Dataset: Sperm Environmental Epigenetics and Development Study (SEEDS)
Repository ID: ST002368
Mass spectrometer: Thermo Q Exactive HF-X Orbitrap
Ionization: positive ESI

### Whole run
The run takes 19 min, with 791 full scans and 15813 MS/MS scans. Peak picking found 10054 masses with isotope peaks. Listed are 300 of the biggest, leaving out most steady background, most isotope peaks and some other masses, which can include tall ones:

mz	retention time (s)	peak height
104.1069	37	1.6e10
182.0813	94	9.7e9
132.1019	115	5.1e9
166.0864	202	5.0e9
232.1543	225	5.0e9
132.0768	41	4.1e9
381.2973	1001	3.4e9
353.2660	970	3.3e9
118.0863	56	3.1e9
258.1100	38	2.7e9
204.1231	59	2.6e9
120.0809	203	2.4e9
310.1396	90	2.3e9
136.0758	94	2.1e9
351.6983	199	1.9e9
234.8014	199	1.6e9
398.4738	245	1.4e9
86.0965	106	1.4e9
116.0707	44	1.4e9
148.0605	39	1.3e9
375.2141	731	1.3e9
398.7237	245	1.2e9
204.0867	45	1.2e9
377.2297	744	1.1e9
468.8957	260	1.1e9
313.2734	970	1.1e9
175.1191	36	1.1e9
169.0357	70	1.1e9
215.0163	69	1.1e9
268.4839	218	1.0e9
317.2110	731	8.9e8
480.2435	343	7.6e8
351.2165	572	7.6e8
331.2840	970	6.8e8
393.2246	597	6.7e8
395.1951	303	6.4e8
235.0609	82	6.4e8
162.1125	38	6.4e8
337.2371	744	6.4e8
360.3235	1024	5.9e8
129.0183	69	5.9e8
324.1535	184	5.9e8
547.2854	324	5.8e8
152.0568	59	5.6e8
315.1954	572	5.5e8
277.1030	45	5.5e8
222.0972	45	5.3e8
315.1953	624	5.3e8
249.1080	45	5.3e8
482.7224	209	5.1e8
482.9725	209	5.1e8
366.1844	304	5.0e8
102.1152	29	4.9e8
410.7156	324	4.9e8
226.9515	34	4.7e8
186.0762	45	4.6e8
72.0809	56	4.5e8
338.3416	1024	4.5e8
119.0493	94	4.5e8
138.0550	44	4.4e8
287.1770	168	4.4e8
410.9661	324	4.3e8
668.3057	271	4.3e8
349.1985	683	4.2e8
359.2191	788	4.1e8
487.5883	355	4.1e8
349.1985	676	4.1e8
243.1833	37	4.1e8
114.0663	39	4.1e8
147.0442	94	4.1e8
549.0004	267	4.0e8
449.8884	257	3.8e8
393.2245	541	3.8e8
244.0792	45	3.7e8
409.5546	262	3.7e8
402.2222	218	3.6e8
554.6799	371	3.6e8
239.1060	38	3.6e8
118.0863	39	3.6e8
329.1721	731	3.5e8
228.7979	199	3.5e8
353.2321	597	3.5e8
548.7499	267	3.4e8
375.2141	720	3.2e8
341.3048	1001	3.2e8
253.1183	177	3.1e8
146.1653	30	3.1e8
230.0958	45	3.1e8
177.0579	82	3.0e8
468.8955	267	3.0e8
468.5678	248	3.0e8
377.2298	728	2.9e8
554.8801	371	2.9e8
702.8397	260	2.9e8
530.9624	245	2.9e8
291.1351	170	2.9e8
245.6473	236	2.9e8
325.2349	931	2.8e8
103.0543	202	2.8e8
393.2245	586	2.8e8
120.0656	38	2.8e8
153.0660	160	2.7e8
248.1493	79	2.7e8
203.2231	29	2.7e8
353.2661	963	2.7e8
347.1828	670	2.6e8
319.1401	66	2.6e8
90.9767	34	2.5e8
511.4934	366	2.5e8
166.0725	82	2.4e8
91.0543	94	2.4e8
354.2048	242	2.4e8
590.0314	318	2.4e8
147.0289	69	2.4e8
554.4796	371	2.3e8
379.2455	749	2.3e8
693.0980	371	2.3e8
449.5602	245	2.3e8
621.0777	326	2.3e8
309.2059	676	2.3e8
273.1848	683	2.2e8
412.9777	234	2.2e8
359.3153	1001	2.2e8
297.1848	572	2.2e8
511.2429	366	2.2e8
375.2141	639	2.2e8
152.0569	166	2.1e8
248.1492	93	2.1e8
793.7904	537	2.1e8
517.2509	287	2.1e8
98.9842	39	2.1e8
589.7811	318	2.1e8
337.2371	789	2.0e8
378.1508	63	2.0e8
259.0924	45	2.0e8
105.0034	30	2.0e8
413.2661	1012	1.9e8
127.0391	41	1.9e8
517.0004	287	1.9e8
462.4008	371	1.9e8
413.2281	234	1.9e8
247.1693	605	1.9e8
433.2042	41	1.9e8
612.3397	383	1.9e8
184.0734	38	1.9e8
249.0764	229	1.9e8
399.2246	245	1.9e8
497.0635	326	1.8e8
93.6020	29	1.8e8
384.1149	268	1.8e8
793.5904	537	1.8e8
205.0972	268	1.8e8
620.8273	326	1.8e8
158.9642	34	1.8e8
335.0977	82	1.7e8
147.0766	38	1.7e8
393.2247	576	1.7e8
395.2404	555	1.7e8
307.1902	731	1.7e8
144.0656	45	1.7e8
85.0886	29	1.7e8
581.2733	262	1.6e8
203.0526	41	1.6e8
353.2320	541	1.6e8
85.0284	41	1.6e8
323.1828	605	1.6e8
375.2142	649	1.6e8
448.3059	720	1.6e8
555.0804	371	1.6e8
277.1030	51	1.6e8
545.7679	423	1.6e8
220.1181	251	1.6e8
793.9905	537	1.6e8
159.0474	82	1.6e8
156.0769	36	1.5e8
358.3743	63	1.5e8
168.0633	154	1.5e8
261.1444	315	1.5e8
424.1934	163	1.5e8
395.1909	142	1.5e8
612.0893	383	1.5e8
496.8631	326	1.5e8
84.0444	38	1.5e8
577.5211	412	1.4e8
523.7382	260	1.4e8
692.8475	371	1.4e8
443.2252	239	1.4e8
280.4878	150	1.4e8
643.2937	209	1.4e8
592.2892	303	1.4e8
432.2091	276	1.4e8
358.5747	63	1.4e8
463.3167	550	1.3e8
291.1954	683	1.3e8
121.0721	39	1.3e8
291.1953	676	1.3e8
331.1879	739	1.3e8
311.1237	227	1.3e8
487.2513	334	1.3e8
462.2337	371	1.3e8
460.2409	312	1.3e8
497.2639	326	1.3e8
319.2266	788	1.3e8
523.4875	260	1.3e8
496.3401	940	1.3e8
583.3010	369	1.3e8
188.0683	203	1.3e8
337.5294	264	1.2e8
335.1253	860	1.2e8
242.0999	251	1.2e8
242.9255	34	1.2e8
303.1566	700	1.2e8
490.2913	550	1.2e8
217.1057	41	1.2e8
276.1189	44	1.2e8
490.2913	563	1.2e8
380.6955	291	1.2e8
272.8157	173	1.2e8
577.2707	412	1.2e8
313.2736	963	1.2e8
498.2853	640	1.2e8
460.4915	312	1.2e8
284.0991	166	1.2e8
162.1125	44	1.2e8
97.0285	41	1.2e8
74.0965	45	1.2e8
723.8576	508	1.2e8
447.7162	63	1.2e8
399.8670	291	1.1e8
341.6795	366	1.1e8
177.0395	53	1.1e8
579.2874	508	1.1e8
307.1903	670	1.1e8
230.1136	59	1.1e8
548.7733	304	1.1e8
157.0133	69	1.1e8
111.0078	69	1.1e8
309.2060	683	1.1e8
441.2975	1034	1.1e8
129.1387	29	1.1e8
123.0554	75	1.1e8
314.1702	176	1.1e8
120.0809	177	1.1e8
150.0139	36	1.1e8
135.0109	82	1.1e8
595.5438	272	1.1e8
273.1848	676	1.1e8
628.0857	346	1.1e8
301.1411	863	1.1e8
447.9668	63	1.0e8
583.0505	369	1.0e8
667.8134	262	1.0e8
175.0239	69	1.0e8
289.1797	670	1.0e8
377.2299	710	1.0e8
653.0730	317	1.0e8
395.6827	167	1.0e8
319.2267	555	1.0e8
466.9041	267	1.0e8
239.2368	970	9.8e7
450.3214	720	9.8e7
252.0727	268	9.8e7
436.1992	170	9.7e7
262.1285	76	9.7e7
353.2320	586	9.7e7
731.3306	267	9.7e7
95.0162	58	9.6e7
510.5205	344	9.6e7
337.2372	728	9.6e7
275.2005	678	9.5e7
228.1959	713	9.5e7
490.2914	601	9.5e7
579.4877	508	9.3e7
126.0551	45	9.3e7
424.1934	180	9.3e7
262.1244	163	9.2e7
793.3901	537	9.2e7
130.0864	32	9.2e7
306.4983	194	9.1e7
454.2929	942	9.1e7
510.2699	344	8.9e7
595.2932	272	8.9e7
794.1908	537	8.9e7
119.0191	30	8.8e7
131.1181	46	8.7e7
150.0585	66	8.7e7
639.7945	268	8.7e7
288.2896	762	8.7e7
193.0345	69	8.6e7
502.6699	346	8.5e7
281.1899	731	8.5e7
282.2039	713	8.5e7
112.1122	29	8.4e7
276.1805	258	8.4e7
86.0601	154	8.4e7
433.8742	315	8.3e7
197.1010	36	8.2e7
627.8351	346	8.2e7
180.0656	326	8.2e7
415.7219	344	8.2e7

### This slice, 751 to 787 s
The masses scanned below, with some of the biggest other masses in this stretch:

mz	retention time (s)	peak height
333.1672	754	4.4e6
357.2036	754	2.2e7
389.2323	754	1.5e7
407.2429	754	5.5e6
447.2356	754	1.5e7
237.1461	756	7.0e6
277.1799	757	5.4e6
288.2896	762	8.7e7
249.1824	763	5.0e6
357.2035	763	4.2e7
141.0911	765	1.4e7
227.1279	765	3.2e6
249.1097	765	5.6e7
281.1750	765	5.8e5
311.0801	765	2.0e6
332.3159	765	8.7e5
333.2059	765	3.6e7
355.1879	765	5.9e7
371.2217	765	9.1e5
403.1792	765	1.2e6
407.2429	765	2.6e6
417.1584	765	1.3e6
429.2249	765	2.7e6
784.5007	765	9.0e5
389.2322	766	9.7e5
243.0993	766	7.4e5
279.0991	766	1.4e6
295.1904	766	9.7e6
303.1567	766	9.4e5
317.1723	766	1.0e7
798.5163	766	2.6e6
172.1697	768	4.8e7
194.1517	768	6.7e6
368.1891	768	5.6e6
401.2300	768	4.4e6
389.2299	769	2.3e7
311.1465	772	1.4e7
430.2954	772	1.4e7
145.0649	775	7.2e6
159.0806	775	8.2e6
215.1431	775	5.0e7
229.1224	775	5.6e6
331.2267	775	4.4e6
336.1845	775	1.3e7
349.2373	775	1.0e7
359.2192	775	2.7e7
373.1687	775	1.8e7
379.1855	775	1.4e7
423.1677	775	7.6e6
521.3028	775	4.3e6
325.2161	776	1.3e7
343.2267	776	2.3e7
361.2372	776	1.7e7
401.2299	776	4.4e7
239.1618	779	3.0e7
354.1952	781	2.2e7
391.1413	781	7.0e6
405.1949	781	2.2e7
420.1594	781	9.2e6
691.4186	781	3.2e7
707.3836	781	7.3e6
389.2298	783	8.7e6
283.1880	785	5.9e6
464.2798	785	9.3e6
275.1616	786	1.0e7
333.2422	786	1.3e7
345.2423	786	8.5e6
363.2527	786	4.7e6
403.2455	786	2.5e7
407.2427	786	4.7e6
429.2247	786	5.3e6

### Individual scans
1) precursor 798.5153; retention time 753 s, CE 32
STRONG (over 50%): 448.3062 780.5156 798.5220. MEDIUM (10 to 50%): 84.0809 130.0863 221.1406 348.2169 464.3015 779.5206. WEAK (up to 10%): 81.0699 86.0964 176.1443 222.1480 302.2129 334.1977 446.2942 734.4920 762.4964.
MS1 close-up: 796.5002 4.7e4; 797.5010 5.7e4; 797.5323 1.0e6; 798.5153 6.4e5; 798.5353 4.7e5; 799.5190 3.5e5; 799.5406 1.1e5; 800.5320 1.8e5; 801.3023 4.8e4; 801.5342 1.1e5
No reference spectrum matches. No confident formula. Precursor loses 2 H2O to 762.4964. By mass alone: 130.0863 C6H12NO2+, 86.0964 C5H12N+, 84.0809 C5H10N+, 81.0699 C6H9+. Commonly read as 84.0809 (lysine or pipecolate immonium), though other structures fit.

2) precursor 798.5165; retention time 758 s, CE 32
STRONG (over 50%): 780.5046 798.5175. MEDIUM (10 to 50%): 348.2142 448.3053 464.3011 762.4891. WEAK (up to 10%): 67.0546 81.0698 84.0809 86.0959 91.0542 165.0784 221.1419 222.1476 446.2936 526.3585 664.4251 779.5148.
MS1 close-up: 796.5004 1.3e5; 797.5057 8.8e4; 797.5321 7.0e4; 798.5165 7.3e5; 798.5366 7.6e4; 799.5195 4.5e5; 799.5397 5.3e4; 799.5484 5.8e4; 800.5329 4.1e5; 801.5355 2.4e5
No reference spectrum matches. No confident formula. Precursor loses H2O to 780.5046. By mass alone: 91.0542 C7H7+, 84.0809 C5H10N+, 81.0698 C6H9+, 67.0546 C5H7+.

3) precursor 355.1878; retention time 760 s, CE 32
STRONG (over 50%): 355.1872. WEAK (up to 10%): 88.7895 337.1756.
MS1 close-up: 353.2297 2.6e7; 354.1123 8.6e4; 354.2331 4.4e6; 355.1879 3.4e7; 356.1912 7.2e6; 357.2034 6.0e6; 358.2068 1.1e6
The ion is C20H28NaO4+. This ion alone may not settle the call.

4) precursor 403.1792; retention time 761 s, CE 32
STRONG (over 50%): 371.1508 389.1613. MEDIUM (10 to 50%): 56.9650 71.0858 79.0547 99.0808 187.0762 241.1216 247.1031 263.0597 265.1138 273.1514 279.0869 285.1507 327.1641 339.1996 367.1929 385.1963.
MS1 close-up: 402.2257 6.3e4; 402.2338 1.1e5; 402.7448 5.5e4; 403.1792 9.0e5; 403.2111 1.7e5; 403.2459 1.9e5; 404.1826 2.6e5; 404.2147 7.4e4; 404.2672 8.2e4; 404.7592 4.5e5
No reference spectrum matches. No confident formula. By mass alone: 99.0808 C6H11O+, 79.0547 C6H7+, 71.0858 C5H11+.

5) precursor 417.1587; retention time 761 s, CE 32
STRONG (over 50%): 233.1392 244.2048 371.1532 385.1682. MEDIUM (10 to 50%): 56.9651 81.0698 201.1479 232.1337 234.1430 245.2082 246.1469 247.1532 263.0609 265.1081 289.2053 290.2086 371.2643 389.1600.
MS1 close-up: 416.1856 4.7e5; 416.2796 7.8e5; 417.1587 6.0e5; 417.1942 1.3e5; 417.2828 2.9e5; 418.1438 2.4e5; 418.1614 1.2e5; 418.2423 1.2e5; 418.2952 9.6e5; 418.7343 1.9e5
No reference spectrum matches. No confident formula. Precursor loses CH2O2 to 371.1532. By mass alone: 81.0698 C6H9+.

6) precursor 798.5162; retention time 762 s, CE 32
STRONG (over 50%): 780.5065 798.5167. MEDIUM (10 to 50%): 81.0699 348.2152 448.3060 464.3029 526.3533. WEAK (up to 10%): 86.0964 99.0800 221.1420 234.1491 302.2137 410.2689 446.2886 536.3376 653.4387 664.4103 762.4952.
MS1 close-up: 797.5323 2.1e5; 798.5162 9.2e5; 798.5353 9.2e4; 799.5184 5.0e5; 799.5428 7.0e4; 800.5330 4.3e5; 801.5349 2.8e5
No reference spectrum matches. No confident formula. Precursor loses H2O to 780.5065, 2 H2O to 762.4952. By mass alone: 86.0964 C5H12N+, 81.0699 C6H9+.

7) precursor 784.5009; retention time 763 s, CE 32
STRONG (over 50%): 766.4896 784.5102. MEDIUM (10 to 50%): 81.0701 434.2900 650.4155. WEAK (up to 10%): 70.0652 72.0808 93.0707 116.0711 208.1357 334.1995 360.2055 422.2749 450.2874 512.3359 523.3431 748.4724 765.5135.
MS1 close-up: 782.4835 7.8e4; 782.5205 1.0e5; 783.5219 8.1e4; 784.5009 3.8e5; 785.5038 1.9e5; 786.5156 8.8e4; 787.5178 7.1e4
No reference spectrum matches. No confident formula. Precursor loses H2O to 766.4896. By mass alone: 116.0711 C5H10NO2+, 81.0701 C6H9+, 72.0808 C4H10N+, 70.0652 C4H8N+.

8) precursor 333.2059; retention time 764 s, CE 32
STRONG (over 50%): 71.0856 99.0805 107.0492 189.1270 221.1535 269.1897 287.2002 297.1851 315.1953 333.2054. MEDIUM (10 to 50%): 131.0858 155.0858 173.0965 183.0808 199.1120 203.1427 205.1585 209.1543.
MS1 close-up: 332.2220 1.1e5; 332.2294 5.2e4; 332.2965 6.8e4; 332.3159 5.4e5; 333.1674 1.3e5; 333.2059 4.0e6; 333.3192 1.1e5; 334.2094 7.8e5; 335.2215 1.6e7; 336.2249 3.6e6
C20H29O4+; most likely C20H28O4 as [M+H]+. No structure assigned. Confidence 0.79.
Possible structures for C20H28O4 [M+H]+ (probability):
0.39 CCCCCC(=O)C=CC1C=CC(=O)C1CC=CCCCC(=O)O
0.61 none of these
Fragment ions:
333.2054 = C20H29O4+ precursor
315.1953 = C20H27O3+ (H2O lost)
297.1851 = C20H25O2+ (2 H2O lost)
287.2002 = C19H27O2+ (CH2O2 lost)
269.1897 = C19H25O+ (CH2O2 + H2O lost)
221.1535 = C14H21O2+
209.1543 = C13H21O2+
205.1585 = C14H21O+
203.1427 = C14H19O+
199.1120 = C14H15O+
189.1270 = C13H17O+
183.0808 = C13H11O+
173.0965 = C12H13O+
155.0858 = C12H11+
131.0858 = C10H11+
107.0492 = C7H7O+
99.0805 = C6H11O+
71.0856 = C5H11+

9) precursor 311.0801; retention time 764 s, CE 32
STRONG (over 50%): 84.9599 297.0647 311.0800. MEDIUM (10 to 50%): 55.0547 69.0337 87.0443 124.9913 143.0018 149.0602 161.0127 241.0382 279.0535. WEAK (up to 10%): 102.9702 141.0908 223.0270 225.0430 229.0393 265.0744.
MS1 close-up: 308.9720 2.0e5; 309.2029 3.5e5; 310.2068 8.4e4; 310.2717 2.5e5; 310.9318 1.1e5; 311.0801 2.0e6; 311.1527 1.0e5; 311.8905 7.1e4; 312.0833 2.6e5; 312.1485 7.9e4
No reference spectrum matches. No confident formula. Precursor loses CH4O to 279.0535. By mass alone: 141.0908 C8H13O2+, 87.0443 C4H7O2+, 69.0337 C4H5O+, 55.0547 C4H7+.

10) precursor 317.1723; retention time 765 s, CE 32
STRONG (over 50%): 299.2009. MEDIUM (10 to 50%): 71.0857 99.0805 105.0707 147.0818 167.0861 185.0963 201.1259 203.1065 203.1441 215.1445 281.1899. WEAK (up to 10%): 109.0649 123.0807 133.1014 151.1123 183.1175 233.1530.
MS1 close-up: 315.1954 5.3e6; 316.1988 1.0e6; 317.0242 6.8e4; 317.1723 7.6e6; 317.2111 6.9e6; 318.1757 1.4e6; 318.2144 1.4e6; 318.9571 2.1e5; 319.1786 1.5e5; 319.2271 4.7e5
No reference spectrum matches. No confident formula. By mass alone: 151.1123 C10H15O+, 133.1014 C10H13+, 123.0807 C8H11O+, 109.0649 C7H9O+, 99.0805 C6H11O+, 71.0857 C5H11+.

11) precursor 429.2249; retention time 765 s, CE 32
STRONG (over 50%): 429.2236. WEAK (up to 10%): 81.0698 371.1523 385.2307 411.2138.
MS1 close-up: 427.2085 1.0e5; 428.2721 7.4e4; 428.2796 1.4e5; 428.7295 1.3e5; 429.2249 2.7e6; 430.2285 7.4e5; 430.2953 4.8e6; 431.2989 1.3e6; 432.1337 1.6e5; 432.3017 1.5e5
Best ion formula, uncertain: C23H34NaO6+.

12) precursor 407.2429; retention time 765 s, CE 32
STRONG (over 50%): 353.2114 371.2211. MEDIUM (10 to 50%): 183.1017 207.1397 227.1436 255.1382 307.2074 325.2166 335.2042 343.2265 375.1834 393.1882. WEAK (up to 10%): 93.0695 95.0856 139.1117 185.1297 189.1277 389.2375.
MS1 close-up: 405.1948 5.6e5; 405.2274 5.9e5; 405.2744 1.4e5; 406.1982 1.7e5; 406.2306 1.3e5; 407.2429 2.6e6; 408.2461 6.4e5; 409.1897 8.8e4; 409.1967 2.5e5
C23H35O6+; most likely C23H34O6 as [M+H]+. No structure assigned. Confidence 0.83.
Fragment ions:
371.2211 = C23H31O4+ (2 H2O lost)
353.2114 = C23H29O3+ (3 H2O lost)
343.2265 = C22H31O3+ (CH2O2 + H2O lost)
325.2166 = C22H29O2+
227.1436 = C16H19O+
189.1277 = C13H17O+
183.1017 = C10H15O3+
139.1117 = C9H15O+
95.0856 = C7H11+
93.0695 = C7H9+

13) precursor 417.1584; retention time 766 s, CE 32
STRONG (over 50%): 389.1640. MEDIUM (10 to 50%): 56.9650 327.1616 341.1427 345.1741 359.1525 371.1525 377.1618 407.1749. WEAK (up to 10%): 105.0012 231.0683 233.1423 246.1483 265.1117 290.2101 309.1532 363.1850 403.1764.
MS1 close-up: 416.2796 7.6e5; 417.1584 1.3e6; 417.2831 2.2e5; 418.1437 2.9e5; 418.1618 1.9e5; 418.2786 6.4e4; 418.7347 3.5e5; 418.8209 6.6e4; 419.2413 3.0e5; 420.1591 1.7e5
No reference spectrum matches. Candidate ion formulas, none certain: C21H26N2O5P+, score 0.11. Precursor loses CO to 389.1640, CH2O2 to 371.1525.

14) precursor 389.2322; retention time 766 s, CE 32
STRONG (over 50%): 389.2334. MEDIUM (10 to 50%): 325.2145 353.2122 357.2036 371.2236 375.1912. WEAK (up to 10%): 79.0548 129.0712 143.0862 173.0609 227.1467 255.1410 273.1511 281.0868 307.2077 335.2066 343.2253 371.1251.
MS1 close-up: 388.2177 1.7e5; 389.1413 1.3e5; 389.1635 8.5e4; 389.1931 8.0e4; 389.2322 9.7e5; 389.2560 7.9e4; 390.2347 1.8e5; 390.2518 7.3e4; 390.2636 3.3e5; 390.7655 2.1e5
The ion is C23H33O5+.

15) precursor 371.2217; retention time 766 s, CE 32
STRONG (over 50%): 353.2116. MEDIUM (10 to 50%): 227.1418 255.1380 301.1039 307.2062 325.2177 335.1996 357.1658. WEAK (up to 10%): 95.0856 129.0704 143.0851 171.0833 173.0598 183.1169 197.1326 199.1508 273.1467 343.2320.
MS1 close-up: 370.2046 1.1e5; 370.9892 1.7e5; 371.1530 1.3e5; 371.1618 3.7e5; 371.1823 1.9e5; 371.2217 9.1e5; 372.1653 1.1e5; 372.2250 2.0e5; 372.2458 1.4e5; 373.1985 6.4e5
Comes out with scan 12, and together they fit one molecule, C23H34O6, as [M+H]+ there and [M+H-2H2O]+ here. The ion is then C23H31O4+.
Fragment ions:
353.2116 = C23H29O3+ (H2O lost)
325.2177 = C22H29O2+ (CH2O2 lost)
307.2062 = C22H27O+ (CH2O2 + H2O lost)
255.1380 = C17H19O2+
197.1326 = C15H17+
183.1169 = C14H15+
173.0598 = C11H9O2+
143.0851 = C11H11+
129.0704 = C10H9+
95.0856 = C7H11+

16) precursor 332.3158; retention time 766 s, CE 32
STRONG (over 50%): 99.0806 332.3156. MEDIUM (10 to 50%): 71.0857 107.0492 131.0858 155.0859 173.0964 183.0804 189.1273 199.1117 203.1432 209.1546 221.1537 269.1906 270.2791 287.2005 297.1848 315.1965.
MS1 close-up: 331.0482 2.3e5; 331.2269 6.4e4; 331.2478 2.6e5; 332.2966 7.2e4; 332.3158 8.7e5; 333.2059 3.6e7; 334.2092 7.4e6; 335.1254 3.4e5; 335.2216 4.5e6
The ion is C19H42NO3+.

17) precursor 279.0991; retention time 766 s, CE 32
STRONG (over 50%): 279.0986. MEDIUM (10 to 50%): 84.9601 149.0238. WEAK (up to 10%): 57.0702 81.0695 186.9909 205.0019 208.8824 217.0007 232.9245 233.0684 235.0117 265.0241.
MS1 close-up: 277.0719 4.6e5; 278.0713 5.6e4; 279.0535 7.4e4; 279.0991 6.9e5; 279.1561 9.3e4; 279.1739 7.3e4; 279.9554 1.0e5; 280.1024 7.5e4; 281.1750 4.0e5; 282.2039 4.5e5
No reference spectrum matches. No confident formula. By mass alone: 81.0695 C6H9+, 57.0702 C4H9+.

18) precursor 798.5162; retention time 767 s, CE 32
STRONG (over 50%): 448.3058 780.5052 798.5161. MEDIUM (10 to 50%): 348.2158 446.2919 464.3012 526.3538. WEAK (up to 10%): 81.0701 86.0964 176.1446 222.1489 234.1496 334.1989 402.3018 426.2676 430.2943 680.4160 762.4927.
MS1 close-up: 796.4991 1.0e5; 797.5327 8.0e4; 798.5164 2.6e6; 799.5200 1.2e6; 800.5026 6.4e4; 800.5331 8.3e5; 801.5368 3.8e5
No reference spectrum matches. No confident formula. Precursor loses H2O to 780.5052. By mass alone: 86.0964 C5H12N+, 81.0701 C6H9+.

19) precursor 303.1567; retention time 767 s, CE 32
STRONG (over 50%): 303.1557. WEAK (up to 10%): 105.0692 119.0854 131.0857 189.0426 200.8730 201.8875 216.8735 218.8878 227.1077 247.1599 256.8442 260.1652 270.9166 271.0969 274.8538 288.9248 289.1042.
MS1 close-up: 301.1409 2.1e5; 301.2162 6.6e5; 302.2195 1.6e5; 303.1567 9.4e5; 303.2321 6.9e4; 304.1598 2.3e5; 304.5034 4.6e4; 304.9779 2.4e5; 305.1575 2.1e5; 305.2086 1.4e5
The ion is C16H24NaO4+. This ion alone may not settle the call.

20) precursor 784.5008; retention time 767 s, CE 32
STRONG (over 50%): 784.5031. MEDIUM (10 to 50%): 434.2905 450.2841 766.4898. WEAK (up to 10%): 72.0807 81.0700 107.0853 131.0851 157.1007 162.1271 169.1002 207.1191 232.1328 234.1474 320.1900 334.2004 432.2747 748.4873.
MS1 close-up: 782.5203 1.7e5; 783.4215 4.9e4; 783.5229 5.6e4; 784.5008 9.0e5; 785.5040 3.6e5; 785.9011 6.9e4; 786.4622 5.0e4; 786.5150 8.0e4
Best ion formula, uncertain: C45H70NO10+. This scan alone may not settle the call. Confidence 0.80.
Fragment ions:
784.5031 = C45H70NO10+ precursor
766.4898 = C45H68NO9+ (H2O lost)
450.2841 = C25H40NO6+
434.2905 = C25H40NO5+
432.2747 = C25H38NO5+
232.1328 = C14H18NO2+
162.1271 = C11H16N+
157.1007 = C12H13+
131.0851 = C10H11+
107.0853 = C8H11+
81.0700 = C6H9+
72.0807 = C4H10N+

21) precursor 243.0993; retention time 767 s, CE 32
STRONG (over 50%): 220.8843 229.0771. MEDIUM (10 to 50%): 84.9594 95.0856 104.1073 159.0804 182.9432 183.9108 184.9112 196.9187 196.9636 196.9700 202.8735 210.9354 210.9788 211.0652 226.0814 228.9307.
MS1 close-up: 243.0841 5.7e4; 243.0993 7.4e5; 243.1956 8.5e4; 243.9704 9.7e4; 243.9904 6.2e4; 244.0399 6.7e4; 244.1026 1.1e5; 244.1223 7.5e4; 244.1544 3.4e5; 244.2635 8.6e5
The ion is C13H16NaO3+. This ion alone may not settle the call. Some main peaks are unassigned, so the spectrum may be mixed.

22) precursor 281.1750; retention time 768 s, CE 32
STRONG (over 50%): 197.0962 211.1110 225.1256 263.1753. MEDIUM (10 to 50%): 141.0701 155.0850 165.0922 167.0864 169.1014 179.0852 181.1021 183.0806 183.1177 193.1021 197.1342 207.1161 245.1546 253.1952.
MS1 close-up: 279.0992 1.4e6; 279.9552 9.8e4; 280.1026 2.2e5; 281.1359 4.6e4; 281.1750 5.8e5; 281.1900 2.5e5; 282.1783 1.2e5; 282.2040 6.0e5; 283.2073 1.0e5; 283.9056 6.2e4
Best ion formula, uncertain: C16H25O4+. Confidence 0.59.
Possible structures for C16H24O4 [M+H]+ (probability):
0.05 C=CC=C1CCC(CO)(CO)C(=CC=C)C1(CO)CO
0.05 C=CC=C1CC(=CC=C)C(CO)(CO)CC1(CO)CO
0.90 none of these
Fragment ions:
245.1546 = C16H21O2+ (2 H2O lost)
197.0962 = C14H13O+
193.1021 = C15H13+
183.1177 = C14H15+
183.0806 = C13H11O+
181.1021 = C14H13+
179.0852 = C14H11+
169.1014 = C13H13+
167.0864 = C13H11+
165.0922 = C10H13O2+
141.0701 = C11H9+

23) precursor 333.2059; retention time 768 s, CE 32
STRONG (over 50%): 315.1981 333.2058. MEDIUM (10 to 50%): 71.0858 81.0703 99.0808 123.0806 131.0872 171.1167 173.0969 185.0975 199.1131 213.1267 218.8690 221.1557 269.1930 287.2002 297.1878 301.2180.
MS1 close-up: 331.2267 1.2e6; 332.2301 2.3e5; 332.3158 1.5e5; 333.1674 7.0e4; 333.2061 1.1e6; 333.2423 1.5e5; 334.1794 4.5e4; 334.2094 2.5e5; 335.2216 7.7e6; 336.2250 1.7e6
The ion is C20H29O4+.

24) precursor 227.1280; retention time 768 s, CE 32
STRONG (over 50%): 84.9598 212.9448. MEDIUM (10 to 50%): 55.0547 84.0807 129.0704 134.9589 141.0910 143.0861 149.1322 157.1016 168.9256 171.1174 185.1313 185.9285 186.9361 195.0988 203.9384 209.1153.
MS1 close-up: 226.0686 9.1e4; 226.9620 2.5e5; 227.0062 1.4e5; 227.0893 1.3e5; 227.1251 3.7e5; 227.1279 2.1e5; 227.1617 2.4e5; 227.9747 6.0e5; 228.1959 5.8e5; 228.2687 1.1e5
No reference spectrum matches. No confident formula. By mass alone: 149.1322 C11H17+, 141.0910 C8H13O2+, 84.0807 C5H10N+, 55.0547 C4H7+. Commonly read as 84.0807 (lysine or pipecolate immonium), though other structures fit. The spectrum may be mixed.

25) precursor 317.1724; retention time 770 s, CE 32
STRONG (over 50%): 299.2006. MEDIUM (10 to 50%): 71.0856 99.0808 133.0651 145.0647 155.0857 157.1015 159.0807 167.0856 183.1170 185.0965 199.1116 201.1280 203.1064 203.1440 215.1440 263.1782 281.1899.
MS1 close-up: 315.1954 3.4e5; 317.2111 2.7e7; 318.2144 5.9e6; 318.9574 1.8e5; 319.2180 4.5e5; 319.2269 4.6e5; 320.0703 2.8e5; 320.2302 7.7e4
The ion is C17H26NaO4+. This ion alone may not settle the call. Confidence 0.97. The spectrum may be mixed.
Fragment ions:
215.1440 = C15H19O+
203.1440 = C14H19O+
203.1064 = C13H15O2+
201.1280 = C14H17O+
199.1116 = C14H15O+
183.1170 = C14H15+
167.0856 = C13H11+
159.0807 = C11H11O+
157.1015 = C12H13+
155.0857 = C12H11+
145.0647 = C10H9O+
133.0651 = C9H9O+
99.0808 = C6H11O+
71.0856 = C5H11+

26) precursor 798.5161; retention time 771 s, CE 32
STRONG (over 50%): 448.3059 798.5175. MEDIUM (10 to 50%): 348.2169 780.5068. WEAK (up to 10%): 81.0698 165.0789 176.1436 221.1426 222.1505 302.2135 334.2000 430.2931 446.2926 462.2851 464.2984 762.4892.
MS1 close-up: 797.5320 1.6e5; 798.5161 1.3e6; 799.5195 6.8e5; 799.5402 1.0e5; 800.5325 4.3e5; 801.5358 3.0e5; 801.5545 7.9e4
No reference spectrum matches. No confident formula. Precursor loses H2O to 780.5068. By mass alone: 81.0698 C6H9+.

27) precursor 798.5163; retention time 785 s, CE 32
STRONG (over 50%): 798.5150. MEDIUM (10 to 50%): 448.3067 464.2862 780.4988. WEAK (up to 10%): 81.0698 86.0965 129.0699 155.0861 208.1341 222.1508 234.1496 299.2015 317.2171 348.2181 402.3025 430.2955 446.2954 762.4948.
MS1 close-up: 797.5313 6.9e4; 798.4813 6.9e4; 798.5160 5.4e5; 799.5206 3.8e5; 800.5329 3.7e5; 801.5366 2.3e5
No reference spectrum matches. No confident formula. Precursor loses 2 H2O to 762.4948. By mass alone: 155.0861 C12H11+, 129.0699 C10H9+, 86.0965 C5H12N+, 81.0698 C6H9+.

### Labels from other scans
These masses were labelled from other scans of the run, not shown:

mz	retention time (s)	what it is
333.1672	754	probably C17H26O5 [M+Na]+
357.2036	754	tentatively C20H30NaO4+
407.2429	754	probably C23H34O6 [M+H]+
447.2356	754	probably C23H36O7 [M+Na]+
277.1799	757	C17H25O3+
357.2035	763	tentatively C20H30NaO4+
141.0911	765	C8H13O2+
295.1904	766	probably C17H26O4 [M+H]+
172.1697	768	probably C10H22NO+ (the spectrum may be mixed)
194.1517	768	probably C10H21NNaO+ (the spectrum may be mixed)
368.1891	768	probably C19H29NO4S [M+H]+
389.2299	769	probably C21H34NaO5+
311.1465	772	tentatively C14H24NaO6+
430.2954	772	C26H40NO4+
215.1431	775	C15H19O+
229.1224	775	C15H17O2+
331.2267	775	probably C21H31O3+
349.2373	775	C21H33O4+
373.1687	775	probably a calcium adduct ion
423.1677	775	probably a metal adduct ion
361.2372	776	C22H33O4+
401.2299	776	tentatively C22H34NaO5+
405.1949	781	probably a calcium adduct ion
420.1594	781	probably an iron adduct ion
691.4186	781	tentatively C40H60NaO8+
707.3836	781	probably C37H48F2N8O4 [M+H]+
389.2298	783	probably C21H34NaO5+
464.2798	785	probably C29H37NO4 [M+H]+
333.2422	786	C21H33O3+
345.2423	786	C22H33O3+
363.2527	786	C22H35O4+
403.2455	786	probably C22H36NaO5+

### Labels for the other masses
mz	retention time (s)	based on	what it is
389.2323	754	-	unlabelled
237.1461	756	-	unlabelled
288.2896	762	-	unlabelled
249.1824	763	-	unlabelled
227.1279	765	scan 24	unlabelled
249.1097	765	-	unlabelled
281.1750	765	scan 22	tentatively C16H25O4+
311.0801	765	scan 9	unlabelled
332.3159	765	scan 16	probably C19H42NO3+
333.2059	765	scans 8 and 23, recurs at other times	probably C20H28O4 [M+H]+ (perhaps background, or a peak's tail)
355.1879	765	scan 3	probably C20H28NaO4+
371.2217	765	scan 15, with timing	probably [M+H-2H2O]+ of the molecule that gives 407.2429 (C23H34O6)
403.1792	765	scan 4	unlabelled
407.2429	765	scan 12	probably C23H34O6 [M+H]+
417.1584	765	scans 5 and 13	unlabelled
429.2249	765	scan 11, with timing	probably [M+Na]+ of the molecule that gives 407.2429 (C23H34O6)
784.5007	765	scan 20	tentatively C45H70NO10+
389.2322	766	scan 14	probably C23H33O5+
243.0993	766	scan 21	probably C13H16NaO3+ (the spectrum may be mixed)
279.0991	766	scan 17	unlabelled
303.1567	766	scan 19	probably C16H24NaO4+
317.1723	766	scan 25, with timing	probably [M+Na]+ of the molecule that gives 295.1904 (C17H26O4)
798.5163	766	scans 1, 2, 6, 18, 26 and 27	unlabelled
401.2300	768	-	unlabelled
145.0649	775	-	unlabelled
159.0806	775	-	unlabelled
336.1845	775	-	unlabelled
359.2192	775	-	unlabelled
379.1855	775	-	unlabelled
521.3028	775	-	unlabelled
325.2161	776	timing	probably [M+H-2H2O]+ of the molecule that gives 361.2372 (C22H32O4)
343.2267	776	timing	probably [M+H-H2O]+ of the molecule that gives 361.2372 (C22H32O4)
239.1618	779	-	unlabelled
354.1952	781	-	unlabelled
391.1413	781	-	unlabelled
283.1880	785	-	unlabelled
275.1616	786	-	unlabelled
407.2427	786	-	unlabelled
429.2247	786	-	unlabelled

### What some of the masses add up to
- At 765 s, 3 masses probably come from one molecule, C23H34O6: 407.2429 [M+H]+, 429.2249 [M+Na]+ and 371.2217 [M+H-2H2O]+.
- At 766 s, 2 masses probably come from one molecule, C17H26O4: 295.1904 [M+H]+ and 317.1723 [M+Na]+.
- At 776 s, 3 masses probably come from one molecule, C22H32O4: 361.2372 [M+H]+, 343.2267 [M+H-H2O]+ and 325.2161 [M+H-2H2O]+.